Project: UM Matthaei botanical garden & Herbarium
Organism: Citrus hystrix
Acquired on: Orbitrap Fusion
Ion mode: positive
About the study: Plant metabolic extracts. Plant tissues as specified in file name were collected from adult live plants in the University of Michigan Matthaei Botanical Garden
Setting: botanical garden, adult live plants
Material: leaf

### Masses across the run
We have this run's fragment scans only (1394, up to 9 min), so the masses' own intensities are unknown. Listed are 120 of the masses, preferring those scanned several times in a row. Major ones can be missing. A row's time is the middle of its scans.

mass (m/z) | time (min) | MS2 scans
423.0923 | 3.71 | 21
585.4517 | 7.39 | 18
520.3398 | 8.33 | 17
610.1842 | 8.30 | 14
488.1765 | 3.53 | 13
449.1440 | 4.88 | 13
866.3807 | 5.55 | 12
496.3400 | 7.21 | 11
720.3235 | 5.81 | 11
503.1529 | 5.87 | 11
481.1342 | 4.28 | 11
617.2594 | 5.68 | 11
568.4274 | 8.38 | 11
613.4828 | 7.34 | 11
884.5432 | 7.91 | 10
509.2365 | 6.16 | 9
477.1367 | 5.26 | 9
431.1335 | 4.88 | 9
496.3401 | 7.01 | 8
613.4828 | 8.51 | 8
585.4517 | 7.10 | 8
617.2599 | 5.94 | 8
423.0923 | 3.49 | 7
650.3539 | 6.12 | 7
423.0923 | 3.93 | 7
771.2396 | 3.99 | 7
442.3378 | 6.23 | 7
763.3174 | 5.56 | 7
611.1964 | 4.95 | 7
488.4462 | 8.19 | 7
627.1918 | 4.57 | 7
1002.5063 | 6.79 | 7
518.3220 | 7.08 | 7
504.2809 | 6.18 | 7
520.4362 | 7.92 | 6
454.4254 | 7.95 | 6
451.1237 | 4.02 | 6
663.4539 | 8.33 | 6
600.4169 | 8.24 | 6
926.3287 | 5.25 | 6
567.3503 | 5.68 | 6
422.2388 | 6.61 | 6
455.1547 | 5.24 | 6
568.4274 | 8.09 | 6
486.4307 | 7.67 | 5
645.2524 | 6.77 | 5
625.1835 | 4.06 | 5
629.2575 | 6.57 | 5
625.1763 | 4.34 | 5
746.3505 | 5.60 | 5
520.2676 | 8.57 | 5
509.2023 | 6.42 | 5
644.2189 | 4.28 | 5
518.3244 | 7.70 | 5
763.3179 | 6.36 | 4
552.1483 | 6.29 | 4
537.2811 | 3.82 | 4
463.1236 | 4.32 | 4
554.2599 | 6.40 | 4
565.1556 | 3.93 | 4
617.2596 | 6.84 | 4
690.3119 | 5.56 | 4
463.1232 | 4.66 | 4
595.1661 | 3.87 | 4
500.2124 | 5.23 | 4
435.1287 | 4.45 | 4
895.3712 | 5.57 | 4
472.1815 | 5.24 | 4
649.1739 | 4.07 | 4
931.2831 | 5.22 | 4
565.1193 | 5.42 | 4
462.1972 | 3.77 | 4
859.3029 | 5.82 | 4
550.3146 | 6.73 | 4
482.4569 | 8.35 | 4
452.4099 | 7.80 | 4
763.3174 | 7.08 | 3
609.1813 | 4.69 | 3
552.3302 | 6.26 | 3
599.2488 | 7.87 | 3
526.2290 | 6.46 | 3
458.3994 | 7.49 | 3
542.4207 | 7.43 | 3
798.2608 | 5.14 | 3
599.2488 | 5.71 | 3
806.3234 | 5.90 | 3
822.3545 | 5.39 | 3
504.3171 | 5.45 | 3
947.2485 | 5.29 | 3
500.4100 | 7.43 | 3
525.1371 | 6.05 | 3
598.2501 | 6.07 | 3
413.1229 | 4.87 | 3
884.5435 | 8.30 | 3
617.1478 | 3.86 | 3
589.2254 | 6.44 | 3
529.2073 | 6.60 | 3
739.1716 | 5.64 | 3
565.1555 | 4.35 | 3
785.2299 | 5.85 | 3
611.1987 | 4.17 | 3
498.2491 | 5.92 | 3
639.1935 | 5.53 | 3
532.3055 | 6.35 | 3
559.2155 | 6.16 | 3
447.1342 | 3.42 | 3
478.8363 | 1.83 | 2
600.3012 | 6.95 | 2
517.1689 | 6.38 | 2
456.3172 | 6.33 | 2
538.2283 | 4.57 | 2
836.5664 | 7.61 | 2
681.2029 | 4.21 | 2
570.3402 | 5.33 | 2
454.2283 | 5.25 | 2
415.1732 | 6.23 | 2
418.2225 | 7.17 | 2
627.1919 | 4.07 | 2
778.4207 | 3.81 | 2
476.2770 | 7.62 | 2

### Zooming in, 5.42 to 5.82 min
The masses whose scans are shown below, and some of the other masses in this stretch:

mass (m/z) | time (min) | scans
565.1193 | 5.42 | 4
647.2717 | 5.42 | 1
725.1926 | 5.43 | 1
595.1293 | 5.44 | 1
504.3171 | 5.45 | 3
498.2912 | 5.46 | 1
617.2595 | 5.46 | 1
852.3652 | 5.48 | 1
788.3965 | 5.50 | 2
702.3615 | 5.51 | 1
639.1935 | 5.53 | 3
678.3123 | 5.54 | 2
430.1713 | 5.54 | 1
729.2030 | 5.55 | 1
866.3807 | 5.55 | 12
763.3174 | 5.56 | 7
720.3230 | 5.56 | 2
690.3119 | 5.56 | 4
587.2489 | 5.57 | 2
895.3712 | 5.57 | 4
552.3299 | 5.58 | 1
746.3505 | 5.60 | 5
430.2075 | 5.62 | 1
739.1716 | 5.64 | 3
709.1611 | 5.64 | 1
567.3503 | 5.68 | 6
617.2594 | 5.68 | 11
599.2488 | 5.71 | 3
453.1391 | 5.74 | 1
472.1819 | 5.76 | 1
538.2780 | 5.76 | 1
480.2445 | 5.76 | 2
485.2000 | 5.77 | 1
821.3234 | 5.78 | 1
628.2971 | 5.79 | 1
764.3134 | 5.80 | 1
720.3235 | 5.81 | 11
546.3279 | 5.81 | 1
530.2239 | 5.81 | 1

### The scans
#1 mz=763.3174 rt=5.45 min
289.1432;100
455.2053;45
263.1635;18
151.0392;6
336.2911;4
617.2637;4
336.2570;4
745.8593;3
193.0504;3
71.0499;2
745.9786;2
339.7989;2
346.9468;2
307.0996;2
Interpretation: C38H51O16+; most likely C38H50O16 as [M+H]+. No structure assigned.
Fragment ions:
  151.0392 C8H7O3+
  263.1635 C16H23O3+
  289.1432 C17H21O4+
  455.2053 C26H31O7+

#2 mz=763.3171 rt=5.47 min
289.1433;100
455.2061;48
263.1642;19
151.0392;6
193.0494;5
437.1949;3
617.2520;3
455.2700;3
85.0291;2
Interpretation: C38H51O16+; most likely C38H50O16 as [M+H]+. No structure assigned.
Fragment ions:
  151.0392 C8H7O3+
  193.0494 C10H9O4+
  263.1642 C16H23O3+
  289.1433 C17H21O4+
  455.2061 C26H31O7+

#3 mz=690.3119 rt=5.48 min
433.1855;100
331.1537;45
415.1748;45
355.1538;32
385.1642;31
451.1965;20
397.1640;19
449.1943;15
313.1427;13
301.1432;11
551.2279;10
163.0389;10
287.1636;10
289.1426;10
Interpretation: C35H48NO13+; most likely C35H44O13 as [M+NH4]+. No structure assigned.
Fragment ions:
  163.0389 C9H7O3+
  287.1636 C18H23O3+
  301.1432 C18H21O4+
  313.1427 C19H21O4+
  331.1537 C19H23O5+
  355.1538 C21H23O5+
  385.1642 C22H25O6+
  397.1640 C23H25O6+
  415.1748 C23H27O7+
  433.1855 C23H29O8+
  451.1965 C23H31O9+

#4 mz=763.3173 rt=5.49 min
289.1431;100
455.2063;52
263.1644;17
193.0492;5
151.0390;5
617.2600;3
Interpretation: C38H51O16+; most likely C38H50O16 as [M+H]+. No structure assigned.
Fragment ions:
  151.0390 C8H7O3+
  193.0492 C10H9O4+
  263.1644 C16H23O3+
  289.1431 C17H21O4+
  455.2063 C26H31O7+

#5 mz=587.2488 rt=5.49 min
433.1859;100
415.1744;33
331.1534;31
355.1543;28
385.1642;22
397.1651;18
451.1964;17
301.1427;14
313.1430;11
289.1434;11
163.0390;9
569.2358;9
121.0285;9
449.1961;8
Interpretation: Composition C31H39O11+; not identified further. Likely class: Flavonoids.
Fragment ions:
  121.0285 C7H5O2+
  163.0390 C9H7O3+
  289.1434 C17H21O4+
  301.1427 C18H21O4+
  313.1430 C19H21O4+
  331.1534 C19H23O5+
  355.1543 C21H23O5+
  385.1642 C22H25O6+
  397.1651 C23H25O6+
  415.1744 C23H27O7+
  433.1859 C23H29O8+
  449.1961 C27H29O6+
  451.1964 C23H31O9+

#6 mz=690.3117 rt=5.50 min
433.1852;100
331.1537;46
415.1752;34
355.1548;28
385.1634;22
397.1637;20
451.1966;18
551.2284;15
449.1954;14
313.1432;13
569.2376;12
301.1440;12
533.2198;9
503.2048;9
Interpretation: C35H48NO13+; most likely C35H44O13 as [M+NH4]+. No structure assigned.
Fragment ions:
  301.1440 C18H21O4+
  313.1432 C19H21O4+
  331.1537 C19H23O5+
  355.1548 C21H23O5+
  397.1637 C23H25O6+
  415.1752 C23H27O7+
  433.1852 C23H29O8+
  449.1954 C27H29O6+
  451.1966 C23H31O9+
  569.2376 C31H37O10+

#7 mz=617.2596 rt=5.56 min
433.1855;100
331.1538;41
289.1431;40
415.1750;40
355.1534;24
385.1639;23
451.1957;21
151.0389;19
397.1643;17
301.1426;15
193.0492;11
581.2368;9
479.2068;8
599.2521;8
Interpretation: C32H41O12+; most likely C32H40O12 as [M+H]+. No structure assigned.
Fragment ions:
  151.0389 C8H7O3+
  193.0492 C10H9O4+
  289.1431 C17H21O4+
  331.1538 C19H23O5+
  355.1534 C21H23O5+
  385.1639 C22H25O6+
  397.1643 C23H25O6+
  415.1750 C23H27O7+
  433.1855 C23H29O8+
  451.1957 C23H31O9+
  479.2068 C28H31O7+
  581.2368 C32H37O10+

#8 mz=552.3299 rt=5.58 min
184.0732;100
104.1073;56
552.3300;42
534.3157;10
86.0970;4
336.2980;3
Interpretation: Tentatively the lipid LPC 18:2;O2 (C26H50NO9P, [M+H]+).
Fragment ions:
  86.0970 C5H12N+
  104.1073 C5H14NO+
  184.0732 C5H15NO4P+
  552.3300 precursor

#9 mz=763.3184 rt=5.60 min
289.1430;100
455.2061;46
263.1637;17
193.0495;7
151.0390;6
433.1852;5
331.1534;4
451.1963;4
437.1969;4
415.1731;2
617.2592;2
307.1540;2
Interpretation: C38H51O16+; most likely C38H50O16 as [M+H]+. No structure assigned.
Fragment ions:
  151.0390 C8H7O3+
  193.0495 C10H9O4+
  263.1637 C16H23O3+
  289.1430 C17H21O4+
  331.1534 C19H23O5+
  433.1852 C23H29O8+
  455.2061 C26H31O7+

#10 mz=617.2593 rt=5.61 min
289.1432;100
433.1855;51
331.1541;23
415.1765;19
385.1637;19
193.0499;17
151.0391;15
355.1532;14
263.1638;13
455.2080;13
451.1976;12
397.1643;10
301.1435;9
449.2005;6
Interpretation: C32H41O12+; most likely C32H40O12 as [M+H]+. No structure assigned.
Fragment ions:
  151.0391 C8H7O3+
  193.0499 C10H9O4+
  263.1638 C16H23O3+
  289.1432 C17H21O4+
  301.1435 C18H21O4+
  331.1541 C19H23O5+
  355.1532 C21H23O5+
  385.1637 C22H25O6+
  397.1643 C23H25O6+
  415.1765 C23H27O7+
  433.1855 C23H29O8+
  451.1976 C23H31O9+
  455.2080 C26H31O7+

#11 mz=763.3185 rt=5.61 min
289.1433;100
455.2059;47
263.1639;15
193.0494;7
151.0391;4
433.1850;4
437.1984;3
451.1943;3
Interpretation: C38H51O16+; most likely C38H50O16 as [M+H]+. No structure assigned.
Fragment ions:
  151.0391 C8H7O3+
  193.0494 C10H9O4+
  263.1639 C16H23O3+
  289.1433 C17H21O4+
  433.1850 C23H29O8+
  455.2059 C26H31O7+

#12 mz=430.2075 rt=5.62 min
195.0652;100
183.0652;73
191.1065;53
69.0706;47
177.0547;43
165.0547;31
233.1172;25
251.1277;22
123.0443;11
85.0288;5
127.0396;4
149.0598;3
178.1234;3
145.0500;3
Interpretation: C20H32NO9+; most likely C20H28O9 as [M+NH4]+. No structure assigned. Likely class: Organooxygen compounds.
Fragment ions:
  69.0706 C5H9+
  85.0288 C4H5O2+
  123.0443 C7H7O2+
  165.0547 C9H9O3+
  177.0547 C10H9O3+
  183.0652 C9H11O4+
  191.1065 C12H15O2+
  195.0652 C10H11O4+
  233.1172 C14H17O3+
  251.1277 C14H19O4+

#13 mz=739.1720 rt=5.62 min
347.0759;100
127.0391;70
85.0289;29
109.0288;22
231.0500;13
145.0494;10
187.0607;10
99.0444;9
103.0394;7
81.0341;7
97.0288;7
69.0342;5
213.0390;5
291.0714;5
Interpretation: Composition C32H35O20+; not identified further.
Fragment ions:
  69.0342 C4H5O+
  81.0341 C5H5O+
  85.0289 C4H5O2+
  97.0288 C5H5O2+
  99.0444 C5H7O2+
  103.0394 C4H7O3+
  109.0288 C6H5O2+
  127.0391 C6H7O3+
  145.0494 C6H9O4+
  187.0607 C8H11O5+
  213.0390 C9H9O6+
  231.0500 C9H11O7+
  291.0714 C11H15O9+
  347.0759 C17H15O8+

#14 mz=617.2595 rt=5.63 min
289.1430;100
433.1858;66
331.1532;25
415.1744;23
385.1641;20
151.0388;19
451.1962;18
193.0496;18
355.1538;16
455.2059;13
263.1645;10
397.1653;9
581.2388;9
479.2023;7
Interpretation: C32H41O12+; most likely C32H40O12 as [M+H]+. No structure assigned.
Fragment ions:
  151.0388 C8H7O3+
  193.0496 C10H9O4+
  263.1645 C16H23O3+
  289.1430 C17H21O4+
  331.1532 C19H23O5+
  355.1538 C21H23O5+
  385.1641 C22H25O6+
  397.1653 C23H25O6+
  415.1744 C23H27O7+
  433.1858 C23H29O8+
  451.1962 C23H31O9+
  455.2059 C26H31O7+
  581.2388 C32H37O10+

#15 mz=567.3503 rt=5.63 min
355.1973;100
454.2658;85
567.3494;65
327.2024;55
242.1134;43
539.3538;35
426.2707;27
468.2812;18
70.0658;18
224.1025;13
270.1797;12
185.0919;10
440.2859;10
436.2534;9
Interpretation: C27H47N6O7+; most likely C27H46N6O7 as [M+H]+. No structure assigned. Likely class: Carboxylic acids and derivatives.
Candidates for C27H46N6O7 [M+H]+, with the chance of each:
  0.09 Cyclo(glycylleucylvalylleucylprolylseryl), CC(C)CC1N=C(O)C(C(C)C)N=C(O)C(CC(C)C)N=C(O)CN=C(O)C(CO)N=C(O)C2CCCN2C1=O
  0.06 CCC(C)C1NC(=O)CNC(=O)C(CO)NC(=O)C2CCCN2C(=O)C(C(C)CC)NC(=O)C(C(C)C)NC1=O (in silico)
  0.85 none of these
Fragment ions:
  70.0658 C4H8N+
  185.0919 C8H13N2O3+
  224.1025 C10H14N3O3+
  242.1134 C10H16N3O4+
  270.1797 C11H22N6O2+•
  327.2024 C15H27N4O4+
  355.1973 C16H27N4O5+
  426.2707 C20H36N5O5+
  440.2859 C21H38N5O5+
  454.2658 C21H36N5O6+
  468.2812 C22H38N5O6+
  539.3538 C26H47N6O6+
  567.3494 precursor

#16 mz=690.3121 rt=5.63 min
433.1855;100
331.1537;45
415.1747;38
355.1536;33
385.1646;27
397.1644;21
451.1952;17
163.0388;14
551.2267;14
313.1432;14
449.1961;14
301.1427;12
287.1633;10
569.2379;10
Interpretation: C35H48NO13+; most likely C35H44O13 as [M+NH4]+. No structure assigned.
Fragment ions:
  163.0388 C9H7O3+
  301.1427 C18H21O4+
  313.1432 C19H21O4+
  331.1537 C19H23O5+
  355.1536 C21H23O5+
  385.1646 C22H25O6+
  397.1644 C23H25O6+
  415.1747 C23H27O7+
  433.1855 C23H29O8+
  449.1961 C27H29O6+
  451.1952 C23H31O9+
  569.2379 C31H37O10+

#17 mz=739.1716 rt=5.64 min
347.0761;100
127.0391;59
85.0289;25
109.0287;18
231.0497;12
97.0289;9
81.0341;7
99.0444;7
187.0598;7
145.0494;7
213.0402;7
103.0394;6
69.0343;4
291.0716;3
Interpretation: Composition C32H35O20+; not identified further.
Fragment ions:
  81.0341 C5H5O+
  85.0289 C4H5O2+
  97.0289 C5H5O2+
  99.0444 C5H7O2+
  103.0394 C4H7O3+
  109.0287 C6H5O2+
  127.0391 C6H7O3+
  145.0494 C6H9O4+
  187.0598 C8H11O5+
  213.0402 C9H9O6+
  231.0497 C9H11O7+
  347.0761 C17H15O8+

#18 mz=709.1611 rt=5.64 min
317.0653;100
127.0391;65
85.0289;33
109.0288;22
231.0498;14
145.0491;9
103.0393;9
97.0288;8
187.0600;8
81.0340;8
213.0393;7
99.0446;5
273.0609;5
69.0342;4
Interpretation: Composition C31H33O19+; not identified further. Likely class: Flavonoids.
Fragment ions:
  69.0342 C4H5O+
  81.0340 C5H5O+
  85.0289 C4H5O2+
  97.0288 C5H5O2+
  99.0446 C5H7O2+
  103.0393 C4H7O3+
  109.0288 C6H5O2+
  127.0391 C6H7O3+
  145.0491 C6H9O4+
  187.0600 C8H11O5+
  213.0393 C9H9O6+
  231.0498 C9H11O7+
  273.0609 C11H13O8+
  317.0653 C16H13O7+

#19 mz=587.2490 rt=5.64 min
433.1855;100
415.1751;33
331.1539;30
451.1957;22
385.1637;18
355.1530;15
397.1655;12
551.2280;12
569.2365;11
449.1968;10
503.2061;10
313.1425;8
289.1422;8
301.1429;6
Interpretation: C31H39O11+; most likely C31H38O11 as [M+H]+. No structure assigned. Likely class: Flavonoids.
Fragment ions:
  301.1429 C18H21O4+
  331.1539 C19H23O5+
  385.1637 C22H25O6+
  397.1655 C23H25O6+
  415.1751 C23H27O7+
  433.1855 C23H29O8+
  449.1968 C27H29O6+
  451.1957 C23H31O9+
  503.2061 C30H31O7+
  551.2280 C31H35O9+

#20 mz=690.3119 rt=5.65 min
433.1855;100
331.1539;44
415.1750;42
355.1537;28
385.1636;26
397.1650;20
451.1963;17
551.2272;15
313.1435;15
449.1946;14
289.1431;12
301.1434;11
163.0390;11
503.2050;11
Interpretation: C35H48NO13+; most likely C35H44O13 as [M+NH4]+. No structure assigned.
Fragment ions:
  163.0390 C9H7O3+
  289.1431 C17H21O4+
  301.1434 C18H21O4+
  313.1435 C19H21O4+
  331.1539 C19H23O5+
  355.1537 C21H23O5+
  385.1636 C22H25O6+
  397.1650 C23H25O6+
  415.1750 C23H27O7+
  433.1855 C23H29O8+
  451.1963 C23H31O9+

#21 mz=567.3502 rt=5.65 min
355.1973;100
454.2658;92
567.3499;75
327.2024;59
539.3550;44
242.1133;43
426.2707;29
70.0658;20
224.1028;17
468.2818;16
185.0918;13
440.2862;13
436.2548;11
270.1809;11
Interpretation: C27H47N6O7+; most likely C27H46N6O7 as [M+H]+. No structure assigned. Likely class: Carboxylic acids and derivatives.
Candidates for C27H46N6O7 [M+H]+, with the chance of each:
  0.09 Cyclo(glycylleucylvalylleucylprolylseryl), CC(C)CC1N=C(O)C(C(C)C)N=C(O)C(CC(C)C)N=C(O)CN=C(O)C(CO)N=C(O)C2CCCN2C1=O
  0.06 CCC(C)C1NC(=O)CNC(=O)C(CO)NC(=O)C2CCCN2C(=O)C(C(C)CC)NC(=O)C(C(C)C)NC1=O (in silico)
  0.85 none of these
Fragment ions:
  70.0658 C4H8N+
  185.0918 C8H13N2O3+
  224.1028 C10H14N3O3+
  242.1133 C10H16N3O4+
  270.1809 C13H24N3O3+
  327.2024 C15H27N4O4+
  355.1973 C16H27N4O5+
  426.2707 C20H36N5O5+
  436.2548 C21H34N5O5+
  440.2862 C21H38N5O5+
  454.2658 C21H36N5O6+
  468.2818 C22H38N5O6+
  539.3550 C26H47N6O6+
  567.3499 precursor

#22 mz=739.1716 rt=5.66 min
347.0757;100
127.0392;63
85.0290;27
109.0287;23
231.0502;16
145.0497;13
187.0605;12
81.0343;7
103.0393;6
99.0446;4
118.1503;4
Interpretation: Composition C32H35O20+; not identified further.
Fragment ions:
  81.0343 C5H5O+
  85.0290 C4H5O2+
  99.0446 C5H7O2+
  103.0393 C4H7O3+
  109.0287 C6H5O2+
  127.0392 C6H7O3+
  145.0497 C6H9O4+
  187.0605 C8H11O5+
  231.0502 C9H11O7+
  347.0757 C17H15O8+

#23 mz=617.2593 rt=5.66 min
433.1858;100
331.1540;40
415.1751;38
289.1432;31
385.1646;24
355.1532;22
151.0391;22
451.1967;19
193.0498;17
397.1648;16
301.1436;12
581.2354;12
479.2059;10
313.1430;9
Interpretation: C32H41O12+; most likely C32H40O12 as [M+H]+. No structure assigned.
Fragment ions:
  151.0391 C8H7O3+
  193.0498 C10H9O4+
  289.1432 C17H21O4+
  301.1436 C18H21O4+
  313.1430 C19H21O4+
  331.1540 C19H23O5+
  355.1532 C21H23O5+
  385.1646 C22H25O6+
  397.1648 C23H25O6+
  415.1751 C23H27O7+
  433.1858 C23H29O8+
  451.1967 C23H31O9+
  479.2059 C28H31O7+

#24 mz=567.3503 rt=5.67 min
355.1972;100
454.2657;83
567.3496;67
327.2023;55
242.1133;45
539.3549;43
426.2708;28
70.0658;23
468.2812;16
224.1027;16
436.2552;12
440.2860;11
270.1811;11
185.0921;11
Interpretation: C27H47N6O7+; most likely C27H46N6O7 as [M+H]+. No structure assigned. Likely class: Carboxylic acids and derivatives.
Candidates for C27H46N6O7 [M+H]+, with the chance of each:
  0.09 Cyclo(glycylleucylvalylleucylprolylseryl), CC(C)CC1N=C(O)C(C(C)C)N=C(O)C(CC(C)C)N=C(O)CN=C(O)C(CO)N=C(O)C2CCCN2C1=O
  0.06 CCC(C)C1NC(=O)CNC(=O)C(CO)NC(=O)C2CCCN2C(=O)C(C(C)CC)NC(=O)C(C(C)C)NC1=O (in silico)
  0.85 none of these
Fragment ions:
  70.0658 C4H8N+
  185.0921 C8H13N2O3+
  224.1027 C10H14N3O3+
  242.1133 C10H16N3O4+
  270.1811 C13H24N3O3+
  327.2023 C15H27N4O4+
  355.1972 C16H27N4O5+
  426.2708 C20H36N5O5+
  436.2552 C21H34N5O5+
  440.2860 C21H38N5O5+
  454.2657 C21H36N5O6+
  468.2812 C22H38N5O6+
  539.3549 C26H47N6O6+
  567.3496 precursor

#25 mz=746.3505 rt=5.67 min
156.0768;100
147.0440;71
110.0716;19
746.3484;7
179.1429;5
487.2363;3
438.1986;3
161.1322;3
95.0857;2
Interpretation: Small ions: 156.0768 C6H10N3O2+, 110.0716 C5H8N3+. Often a marker: 110.0716 (histidine immonium); isomers are possible. No formula scored well. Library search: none.

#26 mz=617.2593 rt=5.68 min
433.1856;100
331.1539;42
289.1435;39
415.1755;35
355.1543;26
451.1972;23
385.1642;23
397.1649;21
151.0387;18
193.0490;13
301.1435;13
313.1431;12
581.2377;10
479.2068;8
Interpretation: C32H41O12+; most likely C32H40O12 as [M+H]+. No structure assigned.
Fragment ions:
  151.0387 C8H7O3+
  193.0490 C10H9O4+
  289.1435 C17H21O4+
  301.1435 C18H21O4+
  313.1431 C19H21O4+
  331.1539 C19H23O5+
  355.1543 C21H23O5+
  385.1642 C22H25O6+
  397.1649 C23H25O6+
  415.1755 C23H27O7+
  433.1856 C23H29O8+
  451.1972 C23H31O9+
  479.2068 C28H31O7+
  581.2377 C32H37O10+

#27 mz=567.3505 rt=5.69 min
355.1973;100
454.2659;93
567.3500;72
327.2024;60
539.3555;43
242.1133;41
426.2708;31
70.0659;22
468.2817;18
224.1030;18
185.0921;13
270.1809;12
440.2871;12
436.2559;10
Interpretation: C27H47N6O7+; most likely C27H46N6O7 as [M+H]+. No structure assigned. Likely class: Carboxylic acids and derivatives.
Candidates for C27H46N6O7 [M+H]+, with the chance of each:
  0.09 Cyclo(glycylleucylvalylleucylprolylseryl), CC(C)CC1N=C(O)C(C(C)C)N=C(O)C(CC(C)C)N=C(O)CN=C(O)C(CO)N=C(O)C2CCCN2C1=O
  0.06 CCC(C)C1NC(=O)CNC(=O)C(CO)NC(=O)C2CCCN2C(=O)C(C(C)CC)NC(=O)C(C(C)C)NC1=O (in silico)
  0.85 none of these
Fragment ions:
  70.0659 C4H8N+
  185.0921 C8H13N2O3+
  224.1030 C10H14N3O3+
  242.1133 C10H16N3O4+
  270.1809 C13H24N3O3+
  327.2024 C15H27N4O4+
  355.1973 C16H27N4O5+
  426.2708 C20H36N5O5+
  436.2559 C21H34N5O5+
  440.2871 C21H38N5O5+
  454.2659 C21H36N5O6+
  468.2817 C22H38N5O6+
  539.3555 C26H47N6O6+
  567.3500 precursor

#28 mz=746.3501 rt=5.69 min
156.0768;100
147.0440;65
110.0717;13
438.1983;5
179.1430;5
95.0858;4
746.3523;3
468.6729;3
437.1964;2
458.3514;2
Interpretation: Small ions: 156.0768 C6H10N3O2+, 110.0717 C5H8N3+. Formula candidates: C37H52N3O13+, score 0.15. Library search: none.

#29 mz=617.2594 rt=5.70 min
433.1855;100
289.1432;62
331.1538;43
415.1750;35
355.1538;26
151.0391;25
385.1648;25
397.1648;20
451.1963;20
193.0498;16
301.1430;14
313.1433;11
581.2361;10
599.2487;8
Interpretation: C32H41O12+; most likely C32H40O12 as [M+H]+. No structure assigned.
Fragment ions:
  151.0391 C8H7O3+
  193.0498 C10H9O4+
  289.1432 C17H21O4+
  301.1430 C18H21O4+
  313.1433 C19H21O4+
  331.1538 C19H23O5+
  355.1538 C21H23O5+
  385.1648 C22H25O6+
  397.1648 C23H25O6+
  415.1750 C23H27O7+
  433.1855 C23H29O8+
  451.1963 C23H31O9+
  599.2487 C32H39O11+

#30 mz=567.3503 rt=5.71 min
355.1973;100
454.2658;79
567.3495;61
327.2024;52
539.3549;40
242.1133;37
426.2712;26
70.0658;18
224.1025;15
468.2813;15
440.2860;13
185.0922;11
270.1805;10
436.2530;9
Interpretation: C27H47N6O7+; most likely C27H46N6O7 as [M+H]+. No structure assigned. Likely class: Carboxylic acids and derivatives.
Candidates for C27H46N6O7 [M+H]+, with the chance of each:
  0.09 Cyclo(glycylleucylvalylleucylprolylseryl), CC(C)CC1N=C(O)C(C(C)C)N=C(O)C(CC(C)C)N=C(O)CN=C(O)C(CO)N=C(O)C2CCCN2C1=O
  0.06 CCC(C)C1NC(=O)CNC(=O)C(CO)NC(=O)C2CCCN2C(=O)C(C(C)CC)NC(=O)C(C(C)C)NC1=O (in silico)
  0.85 none of these
Fragment ions:
  70.0658 C4H8N+
  185.0922 C8H13N2O3+
  224.1025 C10H14N3O3+
  242.1133 C10H16N3O4+
  327.2024 C15H27N4O4+
  355.1973 C16H27N4O5+
  426.2712 C20H36N5O5+
  440.2860 C21H38N5O5+
  454.2658 C21H36N5O6+
  468.2813 C22H38N5O6+
  539.3549 C26H47N6O6+
  567.3495 precursor

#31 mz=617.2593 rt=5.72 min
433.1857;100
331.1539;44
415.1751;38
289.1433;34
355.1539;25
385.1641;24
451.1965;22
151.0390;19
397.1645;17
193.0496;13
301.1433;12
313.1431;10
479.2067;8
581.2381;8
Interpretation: C32H41O12+; most likely C32H40O12 as [M+H]+. No structure assigned.
Fragment ions:
  151.0390 C8H7O3+
  193.0496 C10H9O4+
  289.1433 C17H21O4+
  301.1433 C18H21O4+
  313.1431 C19H21O4+
  331.1539 C19H23O5+
  355.1539 C21H23O5+
  385.1641 C22H25O6+
  397.1645 C23H25O6+
  415.1751 C23H27O7+
  433.1857 C23H29O8+
  451.1965 C23H31O9+
  479.2067 C28H31O7+
  581.2381 C32H37O10+

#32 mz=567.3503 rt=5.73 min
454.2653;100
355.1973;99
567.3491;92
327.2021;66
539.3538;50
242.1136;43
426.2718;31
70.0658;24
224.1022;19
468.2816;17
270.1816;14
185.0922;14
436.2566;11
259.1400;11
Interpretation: C27H47N6O7+; most likely C27H46N6O7 as [M+H]+. No structure assigned. Likely class: Carboxylic acids and derivatives.
Candidates for C27H46N6O7 [M+H]+, with the chance of each:
  0.09 Cyclo(glycylleucylvalylleucylprolylseryl), CC(C)CC1N=C(O)C(C(C)C)N=C(O)C(CC(C)C)N=C(O)CN=C(O)C(CO)N=C(O)C2CCCN2C1=O
  0.06 CCC(C)C1NC(=O)CNC(=O)C(CO)NC(=O)C2CCCN2C(=O)C(C(C)CC)NC(=O)C(C(C)C)NC1=O (in silico)
  0.85 none of these
Fragment ions:
  70.0658 C4H8N+
  185.0922 C8H13N2O3+
  224.1022 C10H14N3O3+
  242.1136 C10H16N3O4+
  259.1400 C10H19N4O4+
  270.1816 C13H24N3O3+
  327.2021 C15H27N4O4+
  355.1973 C16H27N4O5+
  426.2718 C20H36N5O5+
  436.2566 C21H34N5O5+
  454.2653 C21H36N5O6+
  468.2816 C22H38N5O6+
  539.3538 C26H47N6O6+
  567.3491 precursor

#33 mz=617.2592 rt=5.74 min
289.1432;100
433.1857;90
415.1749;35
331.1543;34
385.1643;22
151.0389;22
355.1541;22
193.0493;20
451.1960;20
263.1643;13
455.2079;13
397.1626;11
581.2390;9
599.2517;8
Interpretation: C32H41O12+; most likely C32H40O12 as [M+H]+. No structure assigned.
Fragment ions:
  151.0389 C8H7O3+
  193.0493 C10H9O4+
  263.1643 C16H23O3+
  289.1432 C17H21O4+
  331.1543 C19H23O5+
  355.1541 C21H23O5+
  385.1643 C22H25O6+
  415.1749 C23H27O7+
  433.1857 C23H29O8+
  451.1960 C23H31O9+
  455.2079 C26H31O7+
  581.2390 C32H37O10+

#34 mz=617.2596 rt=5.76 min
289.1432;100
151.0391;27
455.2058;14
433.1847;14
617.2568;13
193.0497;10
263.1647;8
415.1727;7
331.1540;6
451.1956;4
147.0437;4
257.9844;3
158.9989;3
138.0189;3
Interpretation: C32H41O12+; most likely C32H40O12 as [M+H]+. No structure assigned. Likely class: Flavonoids.
Fragment ions:
  151.0391 C8H7O3+
  193.0497 C10H9O4+
  263.1647 C16H23O3+
  289.1432 C17H21O4+
  331.1540 C19H23O5+
  433.1847 C23H29O8+
  451.1956 C23H31O9+
  455.2058 C26H31O7+
  617.2568 precursor

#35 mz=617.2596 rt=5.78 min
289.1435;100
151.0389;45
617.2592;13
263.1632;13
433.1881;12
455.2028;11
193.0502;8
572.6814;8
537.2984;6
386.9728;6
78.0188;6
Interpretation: C32H41O12+; most likely C32H40O12 as [M+H]+. No structure assigned. Likely class: Flavonoids.
Fragment ions:
  151.0389 C8H7O3+
  193.0502 C10H9O4+
  289.1435 C17H21O4+
  617.2592 precursor

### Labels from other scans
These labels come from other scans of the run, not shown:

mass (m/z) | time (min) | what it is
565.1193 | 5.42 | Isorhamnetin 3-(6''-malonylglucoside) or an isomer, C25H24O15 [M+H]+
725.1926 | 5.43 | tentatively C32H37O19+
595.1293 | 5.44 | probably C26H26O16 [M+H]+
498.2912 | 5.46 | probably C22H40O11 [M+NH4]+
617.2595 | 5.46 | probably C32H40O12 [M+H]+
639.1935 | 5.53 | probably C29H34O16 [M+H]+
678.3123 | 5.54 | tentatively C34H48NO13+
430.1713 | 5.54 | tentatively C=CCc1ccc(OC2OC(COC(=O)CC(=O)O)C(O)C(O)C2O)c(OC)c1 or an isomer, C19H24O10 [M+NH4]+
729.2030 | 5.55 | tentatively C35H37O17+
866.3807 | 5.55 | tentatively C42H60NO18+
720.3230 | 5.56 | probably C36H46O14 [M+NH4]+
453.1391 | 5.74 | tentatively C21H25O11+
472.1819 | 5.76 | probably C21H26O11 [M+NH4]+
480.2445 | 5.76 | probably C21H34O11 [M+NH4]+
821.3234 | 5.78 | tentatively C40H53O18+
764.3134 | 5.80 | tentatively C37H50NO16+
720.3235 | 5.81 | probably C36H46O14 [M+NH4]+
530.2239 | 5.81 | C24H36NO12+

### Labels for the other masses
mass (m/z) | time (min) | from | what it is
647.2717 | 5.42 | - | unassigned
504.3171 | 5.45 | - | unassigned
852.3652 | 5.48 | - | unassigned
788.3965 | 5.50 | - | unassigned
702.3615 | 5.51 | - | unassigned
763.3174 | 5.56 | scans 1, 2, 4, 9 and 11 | probably C38H50O16 [M+H]+
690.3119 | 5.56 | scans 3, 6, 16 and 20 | probably C35H44O13 [M+NH4]+
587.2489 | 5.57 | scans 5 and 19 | probably C31H38O11 [M+H]+
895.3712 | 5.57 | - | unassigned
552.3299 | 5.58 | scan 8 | tentatively LPC 18:2;O2, C26H50NO9P [M+H]+
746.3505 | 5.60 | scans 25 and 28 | unassigned
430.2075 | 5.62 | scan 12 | probably C20H28O9 [M+NH4]+
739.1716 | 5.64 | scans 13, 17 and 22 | C32H35O20+
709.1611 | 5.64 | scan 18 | C31H33O19+
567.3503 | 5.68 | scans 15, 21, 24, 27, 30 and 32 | probably C27H46N6O7 [M+H]+
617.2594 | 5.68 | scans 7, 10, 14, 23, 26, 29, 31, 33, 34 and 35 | probably C32H40O12 [M+H]+
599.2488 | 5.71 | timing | probably [M+H-H2O]+ of the molecule that gives 617.2594 (C32H40O12)
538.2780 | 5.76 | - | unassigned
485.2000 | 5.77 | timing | probably [M+Na]+ of the molecule that gives 480.2445 (C21H34O11)
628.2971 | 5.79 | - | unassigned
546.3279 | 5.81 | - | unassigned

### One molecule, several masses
- At 5.68 min, 2 masses probably come from one molecule, C32H40O12: 617.2594 [M+H]+ and 599.2488 [M+H-H2O]+.
- At 5.76 min, 2 masses probably come from one molecule, C21H34O11: 480.2445 [M+NH4]+ and 485.2000 [M+Na]+.